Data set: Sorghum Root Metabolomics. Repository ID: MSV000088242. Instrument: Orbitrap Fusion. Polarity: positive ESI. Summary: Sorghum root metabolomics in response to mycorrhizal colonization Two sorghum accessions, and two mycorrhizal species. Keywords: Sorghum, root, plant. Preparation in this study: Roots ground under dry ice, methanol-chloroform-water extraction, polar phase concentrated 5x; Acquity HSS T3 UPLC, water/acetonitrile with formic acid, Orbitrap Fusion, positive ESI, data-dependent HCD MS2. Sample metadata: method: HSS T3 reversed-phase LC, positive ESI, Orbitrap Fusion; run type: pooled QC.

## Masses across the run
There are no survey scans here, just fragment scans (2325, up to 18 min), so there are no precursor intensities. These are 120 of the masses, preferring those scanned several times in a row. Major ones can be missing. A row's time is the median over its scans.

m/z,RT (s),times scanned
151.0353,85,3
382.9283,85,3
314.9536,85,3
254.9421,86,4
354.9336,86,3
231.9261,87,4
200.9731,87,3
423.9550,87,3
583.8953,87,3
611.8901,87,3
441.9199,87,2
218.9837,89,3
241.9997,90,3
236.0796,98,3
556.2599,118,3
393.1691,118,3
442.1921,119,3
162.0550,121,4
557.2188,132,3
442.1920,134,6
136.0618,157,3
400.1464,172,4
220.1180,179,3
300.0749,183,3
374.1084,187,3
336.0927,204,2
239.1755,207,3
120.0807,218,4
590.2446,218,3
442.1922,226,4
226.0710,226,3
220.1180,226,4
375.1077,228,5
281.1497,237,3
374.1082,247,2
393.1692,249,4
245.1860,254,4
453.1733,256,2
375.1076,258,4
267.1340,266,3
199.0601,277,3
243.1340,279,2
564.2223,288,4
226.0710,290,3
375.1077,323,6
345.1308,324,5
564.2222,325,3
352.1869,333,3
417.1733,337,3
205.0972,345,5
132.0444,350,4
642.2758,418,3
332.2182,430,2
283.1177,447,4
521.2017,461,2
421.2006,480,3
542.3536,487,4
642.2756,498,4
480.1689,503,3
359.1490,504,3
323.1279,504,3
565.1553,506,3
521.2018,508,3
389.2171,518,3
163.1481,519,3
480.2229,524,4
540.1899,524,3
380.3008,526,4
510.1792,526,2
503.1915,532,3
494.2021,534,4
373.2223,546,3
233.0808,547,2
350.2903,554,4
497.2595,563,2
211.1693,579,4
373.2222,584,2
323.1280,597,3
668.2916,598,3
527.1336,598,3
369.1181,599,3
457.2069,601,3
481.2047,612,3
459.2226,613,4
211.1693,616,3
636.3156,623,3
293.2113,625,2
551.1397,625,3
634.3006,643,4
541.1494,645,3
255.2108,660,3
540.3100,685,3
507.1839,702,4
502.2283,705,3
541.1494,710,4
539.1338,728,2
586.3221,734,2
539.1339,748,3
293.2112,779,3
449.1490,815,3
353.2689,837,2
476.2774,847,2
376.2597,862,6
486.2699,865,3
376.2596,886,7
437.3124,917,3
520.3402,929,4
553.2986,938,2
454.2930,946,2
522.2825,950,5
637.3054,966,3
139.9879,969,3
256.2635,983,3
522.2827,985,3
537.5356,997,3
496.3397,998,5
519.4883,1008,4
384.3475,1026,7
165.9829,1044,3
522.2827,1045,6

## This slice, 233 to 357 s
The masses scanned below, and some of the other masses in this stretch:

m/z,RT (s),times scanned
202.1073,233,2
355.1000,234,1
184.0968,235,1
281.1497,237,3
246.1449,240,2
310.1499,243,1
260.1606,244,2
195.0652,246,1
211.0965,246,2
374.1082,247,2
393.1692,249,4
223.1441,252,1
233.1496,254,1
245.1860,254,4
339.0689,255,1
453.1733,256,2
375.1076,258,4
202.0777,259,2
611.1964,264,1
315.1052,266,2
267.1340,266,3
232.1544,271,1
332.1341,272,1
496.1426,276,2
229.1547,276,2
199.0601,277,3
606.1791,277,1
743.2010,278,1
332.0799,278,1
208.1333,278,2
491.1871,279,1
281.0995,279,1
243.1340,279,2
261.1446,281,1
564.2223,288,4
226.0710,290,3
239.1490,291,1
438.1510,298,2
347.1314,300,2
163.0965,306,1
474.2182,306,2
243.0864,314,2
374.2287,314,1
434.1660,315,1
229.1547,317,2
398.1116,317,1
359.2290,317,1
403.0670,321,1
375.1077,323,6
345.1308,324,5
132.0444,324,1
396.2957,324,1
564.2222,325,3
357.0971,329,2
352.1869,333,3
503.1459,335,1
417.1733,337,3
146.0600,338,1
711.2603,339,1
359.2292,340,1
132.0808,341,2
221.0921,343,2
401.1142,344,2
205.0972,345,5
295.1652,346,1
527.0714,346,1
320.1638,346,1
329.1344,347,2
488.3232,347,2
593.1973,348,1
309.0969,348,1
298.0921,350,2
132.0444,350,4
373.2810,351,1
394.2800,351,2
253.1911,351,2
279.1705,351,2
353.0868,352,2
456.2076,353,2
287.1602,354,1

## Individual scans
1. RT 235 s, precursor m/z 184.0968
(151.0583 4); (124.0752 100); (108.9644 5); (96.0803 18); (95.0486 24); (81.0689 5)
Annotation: Composition C9H14NO3+; not identified further. Possibly formed in the source.
Fragment ions: m/z 81.0689 C6H9+; m/z 95.0486 C6H7O+ loss of C3H7NO2; m/z 96.0803 C6H10N+ loss of C3H4O3; m/z 124.0752 C7H10NO+ loss of C2H4O2

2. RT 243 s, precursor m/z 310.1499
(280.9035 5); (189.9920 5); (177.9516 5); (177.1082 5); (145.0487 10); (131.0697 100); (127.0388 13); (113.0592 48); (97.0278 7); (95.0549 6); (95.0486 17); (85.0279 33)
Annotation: Likely formula C12H20O8 ([M+NH4]+, ion C12H24NO8+).
Fragment ions: m/z 85.0279 C4H5O2+; m/z 95.0486 C6H7O+; m/z 97.0278 C5H5O2+; m/z 113.0592 C6H9O2+; m/z 127.0388 C6H7O3+; m/z 131.0697 C6H11O3+; m/z 145.0487 C6H9O4+

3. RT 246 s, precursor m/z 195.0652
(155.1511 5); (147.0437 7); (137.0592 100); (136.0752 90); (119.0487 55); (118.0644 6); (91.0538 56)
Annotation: Composition C10H11O4+; not identified further.
Fragment ions: m/z 91.0538 C7H7+; m/z 119.0487 C8H7O+ loss of C2H4O3; m/z 137.0592 C8H9O2+ loss of C2H2O2; m/z 147.0437 C9H7O2+ loss of CH4O2

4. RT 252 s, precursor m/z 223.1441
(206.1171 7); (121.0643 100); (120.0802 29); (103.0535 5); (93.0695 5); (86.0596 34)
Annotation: Composition C12H19N2O2+; not identified further.
Fragment ions: m/z 86.0596 C4H8NO+; m/z 93.0695 C7H9+; m/z 103.0535 C8H7+; m/z 120.0802 C8H10N+; m/z 121.0643 C8H9O+; m/z 206.1171 C12H16NO2+ loss of NH3

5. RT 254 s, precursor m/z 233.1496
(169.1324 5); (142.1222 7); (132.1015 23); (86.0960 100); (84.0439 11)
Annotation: Likely formula C10H20N2O4 ([M+H]+, ion C10H21N2O4+).
Fragment ions: m/z 84.0439 C4H6NO+; m/z 86.0960 C5H12N+; m/z 132.1015 C6H14NO2+; m/z 142.1222 C8H16NO+ loss of C2H5NO3; m/z 169.1324 C9H17N2O+ loss of CH2O2 + H2O

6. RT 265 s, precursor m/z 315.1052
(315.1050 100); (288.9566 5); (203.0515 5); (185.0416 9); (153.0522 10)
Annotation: Likely formula C12H20O8 ([M+Na]+, ion C12H20NaO8+).
Fragment ions: m/z 153.0522 C6H10NaO3+; m/z 185.0416 C6H10NaO5+; m/z 203.0515 C6H12NaO6+; m/z 315.1050 C12H20NaO8+ precursor

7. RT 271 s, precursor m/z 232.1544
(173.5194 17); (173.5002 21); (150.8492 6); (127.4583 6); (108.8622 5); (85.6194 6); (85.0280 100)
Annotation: Composition C11H22NO4+; not identified further.
Fragment ions: m/z 85.0280 C4H5O2+

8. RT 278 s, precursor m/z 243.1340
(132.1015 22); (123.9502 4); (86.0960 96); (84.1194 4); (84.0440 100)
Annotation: Composition C11H19N2O4+; not identified further. Class: Carboxylic acids and derivatives.
Fragment ions: m/z 84.0440 C4H6NO+; m/z 86.0960 C5H12N+; m/z 132.1015 C6H14NO2+

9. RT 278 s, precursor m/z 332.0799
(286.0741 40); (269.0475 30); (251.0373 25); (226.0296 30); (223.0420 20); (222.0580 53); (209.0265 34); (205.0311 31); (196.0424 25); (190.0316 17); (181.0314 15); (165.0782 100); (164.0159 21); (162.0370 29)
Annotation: Likely formula C13H17NO7S ([M+H]+, ion C13H18NO7S+). Class: Carboxylic acids and derivatives.
Chance of each structure for C13H17NO7S [M+H]+: COc1cc(CC(N)C(=O)O)cc(SCC(O)C(=O)O)c1O (in silico), p=0.12; COc1c(O)cc(CC(N)C(=O)O)cc1SCC(O)C(=O)O (in silico), p=0.06; other, p=0.82
Fragment ions: m/z 162.0370 C9H8NS+; m/z 164.0159 C8H6NOS+; m/z 165.0782 C9H11NO2+•; m/z 181.0314 C9H9O2S+; m/z 190.0316 C10H8NOS+; m/z 196.0424 C9H10NO2S+; m/z 205.0311 C11H9O2S+; m/z 209.0265 C10H9O3S+; m/z 222.0580 C11H12NO2S+; m/z 223.0420 C11H11O3S+; m/z 226.0296 C10H10O4S+•; m/z 251.0373 C12H11O4S+; m/z 269.0475 C12H13O5S+ loss of CH5NO2; m/z 286.0741 C12H16NO5S+ loss of CH2O2

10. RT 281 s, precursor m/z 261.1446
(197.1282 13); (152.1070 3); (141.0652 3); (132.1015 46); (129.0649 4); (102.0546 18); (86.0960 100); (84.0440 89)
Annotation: Likely formula C11H20N2O5 ([M+H]+, ion C11H21N2O5+).
Chance of each structure for C11H20N2O5 [M+H]+: Glu-Leu, CC(C)CC(NC(=O)C(N)CCC(=O)O)C(=O)O, p=0.50; glutamylisoleucine, CCC(C)C(NC(=O)C(N)CCC(=O)O)C(=O)O, p=0.04; other, p=0.46
Fragment ions: m/z 84.0440 C4H6NO+; m/z 86.0960 C5H12N+; m/z 102.0546 C4H8NO2+; m/z 129.0649 C5H9N2O2+; m/z 132.1015 C6H14NO2+; m/z 197.1282 C10H17N2O2+ loss of CH2O2 + H2O

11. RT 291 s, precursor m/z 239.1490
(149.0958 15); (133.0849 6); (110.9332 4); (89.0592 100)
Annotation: Likely formula C10H22O6 ([M+H]+, ion C10H23O6+).
Chance of each structure for C10H22O6 [M+H]+: pentaethylene glycol, OCCOCCOCCOCCOCCO, p=0.47; other, p=0.53
Fragment ions: m/z 89.0592 C4H9O2+; m/z 133.0849 C6H13O3+; m/z 149.0958 C10H13O+

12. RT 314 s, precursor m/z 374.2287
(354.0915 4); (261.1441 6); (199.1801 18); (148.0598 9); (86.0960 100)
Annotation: Likely formula C17H31N3O6 ([M+H]+, ion C17H32N3O6+).
Chance of each structure for C17H31N3O6 [M+H]+: Ile-Ile-Glu, CCC(C)C(N)C(=O)NC(C(=O)NC(CCC(=O)O)C(=O)O)C(C)CC, p=0.06; Leu-Leu-Glu, CC(C)CC(N)C(=O)NC(CC(C)C)C(=O)NC(CCC(=O)O)C(=O)O, p=0.06; Ile-Leu-Glu, CCC(C)C(N)C(=O)NC(CC(C)C)C(=O)NC(CCC(=O)O)C(=O)O, p=0.05; other, p=0.83
Fragment ions: m/z 86.0960 C5H12N+; m/z 148.0598 C5H10NO4+; m/z 199.1801 C11H23N2O+; m/z 261.1441 C11H21N2O5+

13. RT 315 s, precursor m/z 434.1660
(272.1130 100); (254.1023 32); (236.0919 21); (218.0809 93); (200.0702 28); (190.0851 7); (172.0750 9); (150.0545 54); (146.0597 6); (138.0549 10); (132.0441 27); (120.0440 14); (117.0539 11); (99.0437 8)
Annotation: Likely formula C18H27NO11 ([M+H]+, ion C18H28NO11+).
Chance of each structure for C18H27NO11 [M+H]+: O=C(O)c1ccccc1NCC(O)C(OC1OC(CO)C(O)C(O)C1O)C(O)CO (in silico), p=0.11; O=C(O)c1ccccc1NCC(O)C(O)C(O)COC1OC(CO)C(O)C(O)C1O (in silico), p=0.06; O=C(O)c1ccccc1NCC(O)C(O)C(CO)OC1OC(CO)C(O)C(O)C1O (in silico), p=0.03; other, p=0.80
Fragment ions: m/z 99.0437 C5H7O2+; m/z 117.0539 C5H9O3+; m/z 120.0440 C7H6NO+; m/z 132.0441 C8H6NO+; m/z 138.0549 C7H8NO2+; m/z 146.0597 C9H8NO+; m/z 150.0545 C8H8NO2+; m/z 172.0750 C11H10NO+; m/z 190.0851 C11H12NO2+; m/z 200.0702 C12H10NO2+; m/z 218.0809 C12H12NO3+; m/z 236.0919 C12H14NO4+; m/z 254.1023 C12H16NO5+

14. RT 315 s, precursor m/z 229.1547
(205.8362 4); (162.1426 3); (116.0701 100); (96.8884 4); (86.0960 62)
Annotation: Tentatively H-Ile-Pro-OH, CCC(C)C(N)C(=O)N1CCCC1C(=O)O or a related isomer (C11H20N2O3, [M+H]+).
Chance of each structure for C11H20N2O3 [M+H]+: H-Ile-Pro-OH, CCC(C)C(N)C(=O)N1CCCC1C(=O)O, p=0.28; Leucylproline, CC(C)CC(N)C(=O)N1CCCC1C(=O)O, p=0.11; other, p=0.61
Fragment ions: m/z 86.0960 C5H12N+; m/z 116.0701 C5H10NO2+

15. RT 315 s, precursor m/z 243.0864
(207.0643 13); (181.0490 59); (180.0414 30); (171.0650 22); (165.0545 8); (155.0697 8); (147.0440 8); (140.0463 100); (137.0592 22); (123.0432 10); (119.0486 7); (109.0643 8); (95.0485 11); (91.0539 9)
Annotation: [M+H]+ of C11H14O6; best candidate, uncertain: 2,3-dihydroxy-1-(4-hydroxy-3,5-dimethoxyphenyl)propan-1-one, COc1cc(C(=O)C(O)CO)cc(OC)c1O. Class: Organooxygen compounds.
Chance of each structure for C11H14O6 [M+H]+: 2,3-dihydroxy-1-(4-hydroxy-3,5-dimethoxyphenyl)propan-1-one, COc1cc(C(=O)C(O)CO)cc(OC)c1O, p=0.50; 3,3-dihydroxy-1-(4-hydroxy-3,5-dimethoxyphenyl)propan-1-one, COc1cc(C(=O)CC(O)O)cc(OC)c1O, p=0.06; syringylglycerol, COc1cc(C(=O)OCCO)cc(OC)c1O, p=0.03; other, p=0.41
Fragment ions: m/z 91.0539 C7H7+; m/z 95.0485 C6H7O+; m/z 109.0643 C7H9O+; m/z 119.0486 C8H7O+; m/z 123.0432 C7H7O2+; m/z 137.0592 C8H9O2+; m/z 140.0463 C7H8O3+•; m/z 147.0440 C9H7O2+; m/z 155.0697 C8H11O3+ loss of C3H4O3; m/z 165.0545 C9H9O3+ loss of C2H6O3; m/z 171.0650 C8H11O4+ loss of C3H4O2; m/z 180.0414 C9H8O4+•; m/z 181.0490 C9H9O4+ loss of C2H6O2; m/z 207.0643 C11H11O4+ loss of 2 H2O

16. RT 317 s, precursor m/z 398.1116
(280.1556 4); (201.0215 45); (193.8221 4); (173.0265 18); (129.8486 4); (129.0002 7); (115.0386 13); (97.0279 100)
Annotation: Ion formula probably C14H24NO10S+.
Fragment ions: m/z 97.0279 C5H5O2+; m/z 115.0386 C5H7O3+; m/z 129.0002 C5H5O2S+; m/z 173.0265 C7H9O3S+; m/z 201.0215 C8H9O4S+

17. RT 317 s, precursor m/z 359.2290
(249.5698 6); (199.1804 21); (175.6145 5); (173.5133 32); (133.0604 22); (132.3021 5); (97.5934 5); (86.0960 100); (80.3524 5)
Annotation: Tentatively Ile-Leu-Asn, CCC(C)C(N)C(=O)NC(CC(C)C)C(=O)NC(CC(N)=O)C(=O)O or a related isomer (C16H30N4O5, [M+H]+). Class: Polypeptides.
Chance of each structure for C16H30N4O5 [M+H]+: Ile-Leu-Asn, CCC(C)C(N)C(=O)NC(CC(C)C)C(=O)NC(CC(N)=O)C(=O)O, p=0.11; Leu-Leu-Asn, CC(C)CC(N)C(=O)NC(CC(C)C)C(=O)NC(CC(N)=O)C(=O)O, p=0.06; Leu-Ile-Asn, CCC(C)C(NC(=O)C(N)CC(C)C)C(=O)NC(CC(N)=O)C(=O)O, p=0.05; Ile-Ile-Asn, CCC(C)C(N)C(=O)NC(C(=O)NC(CC(N)=O)C(=O)O)C(C)CC, p=0.05; other, p=0.73
Fragment ions: m/z 86.0960 C5H12N+; m/z 133.0604 C4H9N2O3+; m/z 199.1804 C11H23N2O+

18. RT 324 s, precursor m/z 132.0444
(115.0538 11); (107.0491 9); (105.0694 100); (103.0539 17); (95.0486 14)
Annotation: Ion formula probably C8H6NO+. A better scan would help confirm this. Some main peaks are unassigned, so the spectrum may be mixed.

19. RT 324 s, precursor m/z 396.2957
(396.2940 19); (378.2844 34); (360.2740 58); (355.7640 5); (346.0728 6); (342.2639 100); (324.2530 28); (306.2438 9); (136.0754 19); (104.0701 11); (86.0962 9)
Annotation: Losses from the precursor: H2O to 378.2844, 2 H2O to 360.2740, 3 H2O to 342.2639. Low-mass fragments fit 136.0754 C8H10NO+, 104.0701 C4H10NO2+, 86.0962 C5H12N+. Possible markers: 136.0754 (tyrosine immonium).

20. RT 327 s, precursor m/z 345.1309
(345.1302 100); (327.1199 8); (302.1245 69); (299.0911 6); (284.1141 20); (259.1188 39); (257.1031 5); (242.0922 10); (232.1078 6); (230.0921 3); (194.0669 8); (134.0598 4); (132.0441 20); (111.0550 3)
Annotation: Probably not a sample metabolite as such: calcium adduct ion, CaC11H26N2O6Na+.

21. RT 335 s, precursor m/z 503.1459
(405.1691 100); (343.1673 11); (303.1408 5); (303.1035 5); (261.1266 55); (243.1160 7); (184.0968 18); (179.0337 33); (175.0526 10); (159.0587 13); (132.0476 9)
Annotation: Likely formula C17H31N2O11PS ([M+H]+, ion C17H32N2O11PS+). Class: Carboxylic acids and derivatives.
Fragment ions: m/z 132.0476 C5H10NOS+; m/z 159.0587 C6H11N2OS+; m/z 175.0526 C6H11N2O2S+; m/z 179.0337 C9H7O4+; m/z 184.0968 C9H14NO3+; m/z 243.1160 C11H19N2O2S+; m/z 261.1266 C11H21N2O3S+; m/z 343.1673 C16H27N2O4S+

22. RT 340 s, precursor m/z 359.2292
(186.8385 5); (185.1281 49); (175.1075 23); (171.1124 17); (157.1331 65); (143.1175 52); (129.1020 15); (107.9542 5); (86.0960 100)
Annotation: Likely formula C16H30N4O5 ([M+H]+, ion C16H31N4O5+). Class: Polypeptides.
Fragment ions: m/z 86.0960 C5H12N+; m/z 129.1020 C6H13N2O+; m/z 143.1175 C7H15N2O+; m/z 157.1331 C8H17N2O+; m/z 171.1124 C8H15N2O2+; m/z 175.1075 C7H15N2O3+; m/z 185.1281 C9H17N2O2+

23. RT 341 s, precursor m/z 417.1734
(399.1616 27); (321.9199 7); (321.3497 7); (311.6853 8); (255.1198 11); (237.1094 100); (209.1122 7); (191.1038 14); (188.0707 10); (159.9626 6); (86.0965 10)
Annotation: Losses from the precursor: H2O to 399.1616, C6H10O5 to 255.1198, C6H12O6 to 237.1094. Low-mass fragments fit 86.0965 C5H12N+.

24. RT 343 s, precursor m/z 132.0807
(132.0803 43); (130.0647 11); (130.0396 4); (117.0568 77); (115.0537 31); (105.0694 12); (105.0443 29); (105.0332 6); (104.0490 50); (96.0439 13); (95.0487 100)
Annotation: Composition C9H10N+; not identified further. Possibly formed in the source.
Fragment ions: m/z 104.0490 C7H6N+ loss of C2H4; m/z 105.0694 C8H9+ loss of HCN; m/z 115.0537 C9H7+ loss of NH3; m/z 117.0568 C8H7N+•; m/z 132.0803 C9H10N+ precursor

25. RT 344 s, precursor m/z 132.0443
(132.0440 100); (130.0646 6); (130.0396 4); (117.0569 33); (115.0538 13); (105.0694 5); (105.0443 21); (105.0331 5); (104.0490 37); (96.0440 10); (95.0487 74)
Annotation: Ion formula probably C8H6NO+. Possibly formed in the source.

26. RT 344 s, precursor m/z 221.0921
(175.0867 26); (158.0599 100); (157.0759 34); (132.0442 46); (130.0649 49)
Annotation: [M+H]+ of C11H12N2O3; best candidate, uncertain: Oxindolylalanine, NC(CC1C(=O)Nc2ccccc21)C(=O)O.
Chance of each structure for C11H12N2O3 [M+H]+: Oxindolylalanine, NC(CC1C(=O)Nc2ccccc21)C(=O)O, p=0.57; O=C(O)C1CC2c3ccccc3NOC2N1, p=0.06; O=C(O)C1CC2(O)c3ccccc3NC2N1, p=0.05; other, p=0.32
Fragment ions: m/z 130.0649 C9H8N+ loss of C2H5NO3; m/z 132.0442 C8H6NO+ loss of C3H7NO2; m/z 157.0759 C10H9N2+ loss of CH2O2 + H2O; m/z 158.0599 C10H8NO+ loss of CH5NO2; m/z 175.0867 C10H11N2O+ loss of CH2O2

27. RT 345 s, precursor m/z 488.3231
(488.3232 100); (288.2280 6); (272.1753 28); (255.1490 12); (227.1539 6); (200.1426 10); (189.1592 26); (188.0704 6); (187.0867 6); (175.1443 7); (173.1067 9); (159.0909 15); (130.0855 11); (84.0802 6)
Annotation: Tentative formulas, best first: C26H42N5O4+, score 0.10. Low-mass fragments fit 173.1067 C11H13N2+, 159.0909 C10H11N2+, 130.0855 C6H12NO2+, 84.0802 C5H10N+. Possible markers: 159.0909 (tryptophan immonium), 84.0802 (lysine or pipecolate immonium).

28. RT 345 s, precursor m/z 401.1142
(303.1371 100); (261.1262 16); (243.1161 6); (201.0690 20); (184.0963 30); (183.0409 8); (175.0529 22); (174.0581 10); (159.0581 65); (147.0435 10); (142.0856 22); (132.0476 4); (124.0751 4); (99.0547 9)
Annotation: [M+H]+ of C13H25N2O8PS; best candidate, uncertain: S-acetylphosphopantotheine, CC(=O)SCCNC(=O)CCNC(=O)C(O)C(C)(C)COP(=O)(O)O. Class: Carboxylic acids and derivatives.
Chance of each structure for C13H25N2O8PS [M+H]+: S-acetylphosphopantotheine, CC(=O)SCCNC(=O)CCNC(=O)C(O)C(C)(C)COP(=O)(O)O, p=0.69; other, p=0.31
Fragment ions: m/z 99.0547 C4H7N2O+; m/z 124.0751 C7H10NO+; m/z 142.0856 C7H12NO2+; m/z 147.0435 C9H7O2+; m/z 159.0581 C6H11N2OS+; m/z 174.0581 C7H12NO2S+; m/z 175.0529 C6H11N2O2S+; m/z 183.0409 C5H12O5P+; m/z 184.0963 C9H14NO3+; m/z 201.0690 C8H13N2O2S+; m/z 261.1262 C11H21N2O3S+; m/z 303.1371 C13H23N2O4S+ loss of H3PO4

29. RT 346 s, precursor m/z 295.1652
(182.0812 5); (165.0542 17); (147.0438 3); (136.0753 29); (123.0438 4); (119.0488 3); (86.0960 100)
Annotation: Tentatively H-Leu-Tyr-OH, CC(C)CC(N)C(=O)NC(Cc1ccc(O)cc1)C(=O)O or a related isomer (C15H22N2O4, [M+H]+). Class: Carboxylic acids and derivatives.
Fragment ions: m/z 86.0960 C5H12N+; m/z 136.0753 C8H10NO+; m/z 165.0542 C9H9O3+; m/z 182.0812 C9H12NO3+

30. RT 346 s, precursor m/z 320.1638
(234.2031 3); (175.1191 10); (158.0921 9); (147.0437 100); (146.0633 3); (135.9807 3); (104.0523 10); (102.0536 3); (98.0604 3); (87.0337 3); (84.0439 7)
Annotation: Tentative formulas, best first: C13H26N3O4S+, score 0.65. The first would be C13H25N3O4S as [M+H]+. If C13H26N3O4S+: assigned product ions: 158.0921 C6H12N3O2+, 147.0437 C9H7O2+, 104.0523 C4H10NS+, 84.0439 C4H6NO+.

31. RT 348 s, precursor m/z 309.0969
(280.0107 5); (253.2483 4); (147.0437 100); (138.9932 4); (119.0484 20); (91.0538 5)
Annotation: Composition C15H17O7+; not identified further. Class: Cinnamic acids and derivatives.
Fragment ions: m/z 91.0538 C7H7+; m/z 119.0484 C8H7O+; m/z 147.0437 C9H7O2+

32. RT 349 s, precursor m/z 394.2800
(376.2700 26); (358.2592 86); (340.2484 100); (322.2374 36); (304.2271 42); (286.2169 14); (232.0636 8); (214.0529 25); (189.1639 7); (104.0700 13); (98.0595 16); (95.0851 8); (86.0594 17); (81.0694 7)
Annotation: Likely formula C19H39NO7 ([M+H]+, ion C19H40NO7+).

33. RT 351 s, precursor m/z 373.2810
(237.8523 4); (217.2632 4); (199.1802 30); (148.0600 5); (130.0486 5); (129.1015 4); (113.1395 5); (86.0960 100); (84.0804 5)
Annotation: [M+H]+ of C18H36N4O4; probably isoleucylisoleucyllysine, CCC(C)C(N)C(=O)NC(C(=O)NC(CCCCN)C(=O)O)C(C)CC or a near isomer. Class: Polypeptides.
Fragment ions: m/z 84.0804 C5H10N+; m/z 86.0960 C5H12N+; m/z 129.1015 C6H13N2O+; m/z 130.0486 C5H8NO3+; m/z 148.0600 C5H10NO4+; m/z 199.1802 C11H23N2O+

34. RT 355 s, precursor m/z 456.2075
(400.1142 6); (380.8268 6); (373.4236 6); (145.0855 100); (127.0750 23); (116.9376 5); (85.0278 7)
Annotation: Likely formula C18H30O12 ([M+NH4]+, ion C18H34NO12+).
Fragment ions: m/z 85.0278 C4H5O2+; m/z 127.0750 C7H11O2+; m/z 145.0855 C7H13O3+

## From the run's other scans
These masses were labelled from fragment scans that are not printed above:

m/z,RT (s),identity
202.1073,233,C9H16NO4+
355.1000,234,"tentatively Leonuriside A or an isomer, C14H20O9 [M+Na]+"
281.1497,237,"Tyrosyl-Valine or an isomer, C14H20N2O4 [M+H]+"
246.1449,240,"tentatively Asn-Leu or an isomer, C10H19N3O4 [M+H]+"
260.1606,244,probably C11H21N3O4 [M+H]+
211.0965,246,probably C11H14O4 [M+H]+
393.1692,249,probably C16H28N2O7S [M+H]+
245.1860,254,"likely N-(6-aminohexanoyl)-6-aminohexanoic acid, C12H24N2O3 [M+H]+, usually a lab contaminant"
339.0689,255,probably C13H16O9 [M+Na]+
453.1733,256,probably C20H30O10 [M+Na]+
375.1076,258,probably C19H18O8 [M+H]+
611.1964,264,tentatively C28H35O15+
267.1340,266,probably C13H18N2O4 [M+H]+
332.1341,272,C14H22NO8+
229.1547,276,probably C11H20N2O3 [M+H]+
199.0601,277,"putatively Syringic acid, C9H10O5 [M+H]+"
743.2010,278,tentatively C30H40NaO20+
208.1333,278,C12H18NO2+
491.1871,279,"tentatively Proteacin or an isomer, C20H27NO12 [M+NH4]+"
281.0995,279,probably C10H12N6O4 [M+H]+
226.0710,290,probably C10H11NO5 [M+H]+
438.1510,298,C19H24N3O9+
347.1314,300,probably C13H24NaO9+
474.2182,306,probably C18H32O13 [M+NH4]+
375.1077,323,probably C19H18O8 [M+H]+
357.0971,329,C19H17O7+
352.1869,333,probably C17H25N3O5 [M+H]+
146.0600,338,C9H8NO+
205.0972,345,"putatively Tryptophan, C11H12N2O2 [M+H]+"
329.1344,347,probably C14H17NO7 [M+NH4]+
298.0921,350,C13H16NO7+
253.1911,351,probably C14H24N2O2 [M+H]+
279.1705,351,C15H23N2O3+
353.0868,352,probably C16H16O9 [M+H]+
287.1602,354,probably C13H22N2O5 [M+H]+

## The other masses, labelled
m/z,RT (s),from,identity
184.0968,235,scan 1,C9H14NO3+
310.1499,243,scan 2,probably C12H20O8 [M+NH4]+
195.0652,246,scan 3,C10H11O4+
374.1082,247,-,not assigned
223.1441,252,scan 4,C12H19N2O2+
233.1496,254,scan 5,probably C10H20N2O4 [M+H]+
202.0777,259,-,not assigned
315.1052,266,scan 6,probably C12H20O8 [M+Na]+
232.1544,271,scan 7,C11H22NO4+
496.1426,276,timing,probably [M+Na]+ of the molecule that gives 491.1871 (tentatively Proteacin or an isomer)
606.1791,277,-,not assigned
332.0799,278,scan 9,probably C13H17NO7S [M+H]+
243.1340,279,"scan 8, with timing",probably [M+H-H2O]+ of the molecule that gives 261.1446 (C11H20N2O5)
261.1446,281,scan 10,probably C11H20N2O5 [M+H]+
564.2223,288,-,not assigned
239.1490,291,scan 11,probably C10H22O6 [M+H]+
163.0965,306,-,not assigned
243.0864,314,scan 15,"tentatively 2,3-dihydroxy-1-(4-hydroxy-3,5-dimethoxyphenyl)propan-1-one, C11H14O6 [M+H]+"
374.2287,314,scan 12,probably C17H31N3O6 [M+H]+
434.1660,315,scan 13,probably C18H27NO11 [M+H]+
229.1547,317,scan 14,"tentatively H-Ile-Pro-OH or an isomer, C11H20N2O3 [M+H]+"
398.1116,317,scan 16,tentatively C14H24NO10S+
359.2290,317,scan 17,"tentatively Ile-Leu-Asn or an isomer, C16H30N4O5 [M+H]+"
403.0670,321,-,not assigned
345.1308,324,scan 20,probably a calcium adduct ion
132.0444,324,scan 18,tentatively C8H6NO+ (the spectrum may be mixed)
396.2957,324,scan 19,not assigned
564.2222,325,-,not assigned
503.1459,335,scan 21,probably C17H31N2O11PS [M+H]+
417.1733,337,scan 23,not assigned
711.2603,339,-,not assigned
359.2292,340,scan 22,probably C16H30N4O5 [M+H]+
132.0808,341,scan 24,C9H10N+
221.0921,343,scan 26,"tentatively Oxindolylalanine, C11H12N2O3 [M+H]+"
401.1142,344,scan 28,"tentatively S-acetylphosphopantotheine, C13H25N2O8PS [M+H]+"
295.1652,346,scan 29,"tentatively H-Leu-Tyr-OH or an isomer, C15H22N2O4 [M+H]+"
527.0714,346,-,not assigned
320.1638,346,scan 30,not assigned
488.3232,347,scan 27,not assigned
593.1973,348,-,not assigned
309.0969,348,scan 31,C15H17O7+
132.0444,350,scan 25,tentatively C8H6NO+
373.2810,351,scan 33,"likely isoleucylisoleucyllysine or an isomer, C18H36N4O4 [M+H]+"
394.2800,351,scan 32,probably C19H39NO7 [M+H]+
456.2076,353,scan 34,probably C18H30O12 [M+NH4]+

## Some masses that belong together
- At 279 s, 2 masses probably come from one molecule, tentatively Proteacin or an isomer (C20H27NO12): 491.1871 [M+NH4]+ and 496.1426 [M+Na]+.
- At 281 s, 2 masses probably come from one molecule, C11H20N2O5: 261.1446 [M+H]+ and 243.1340 [M+H-H2O]+.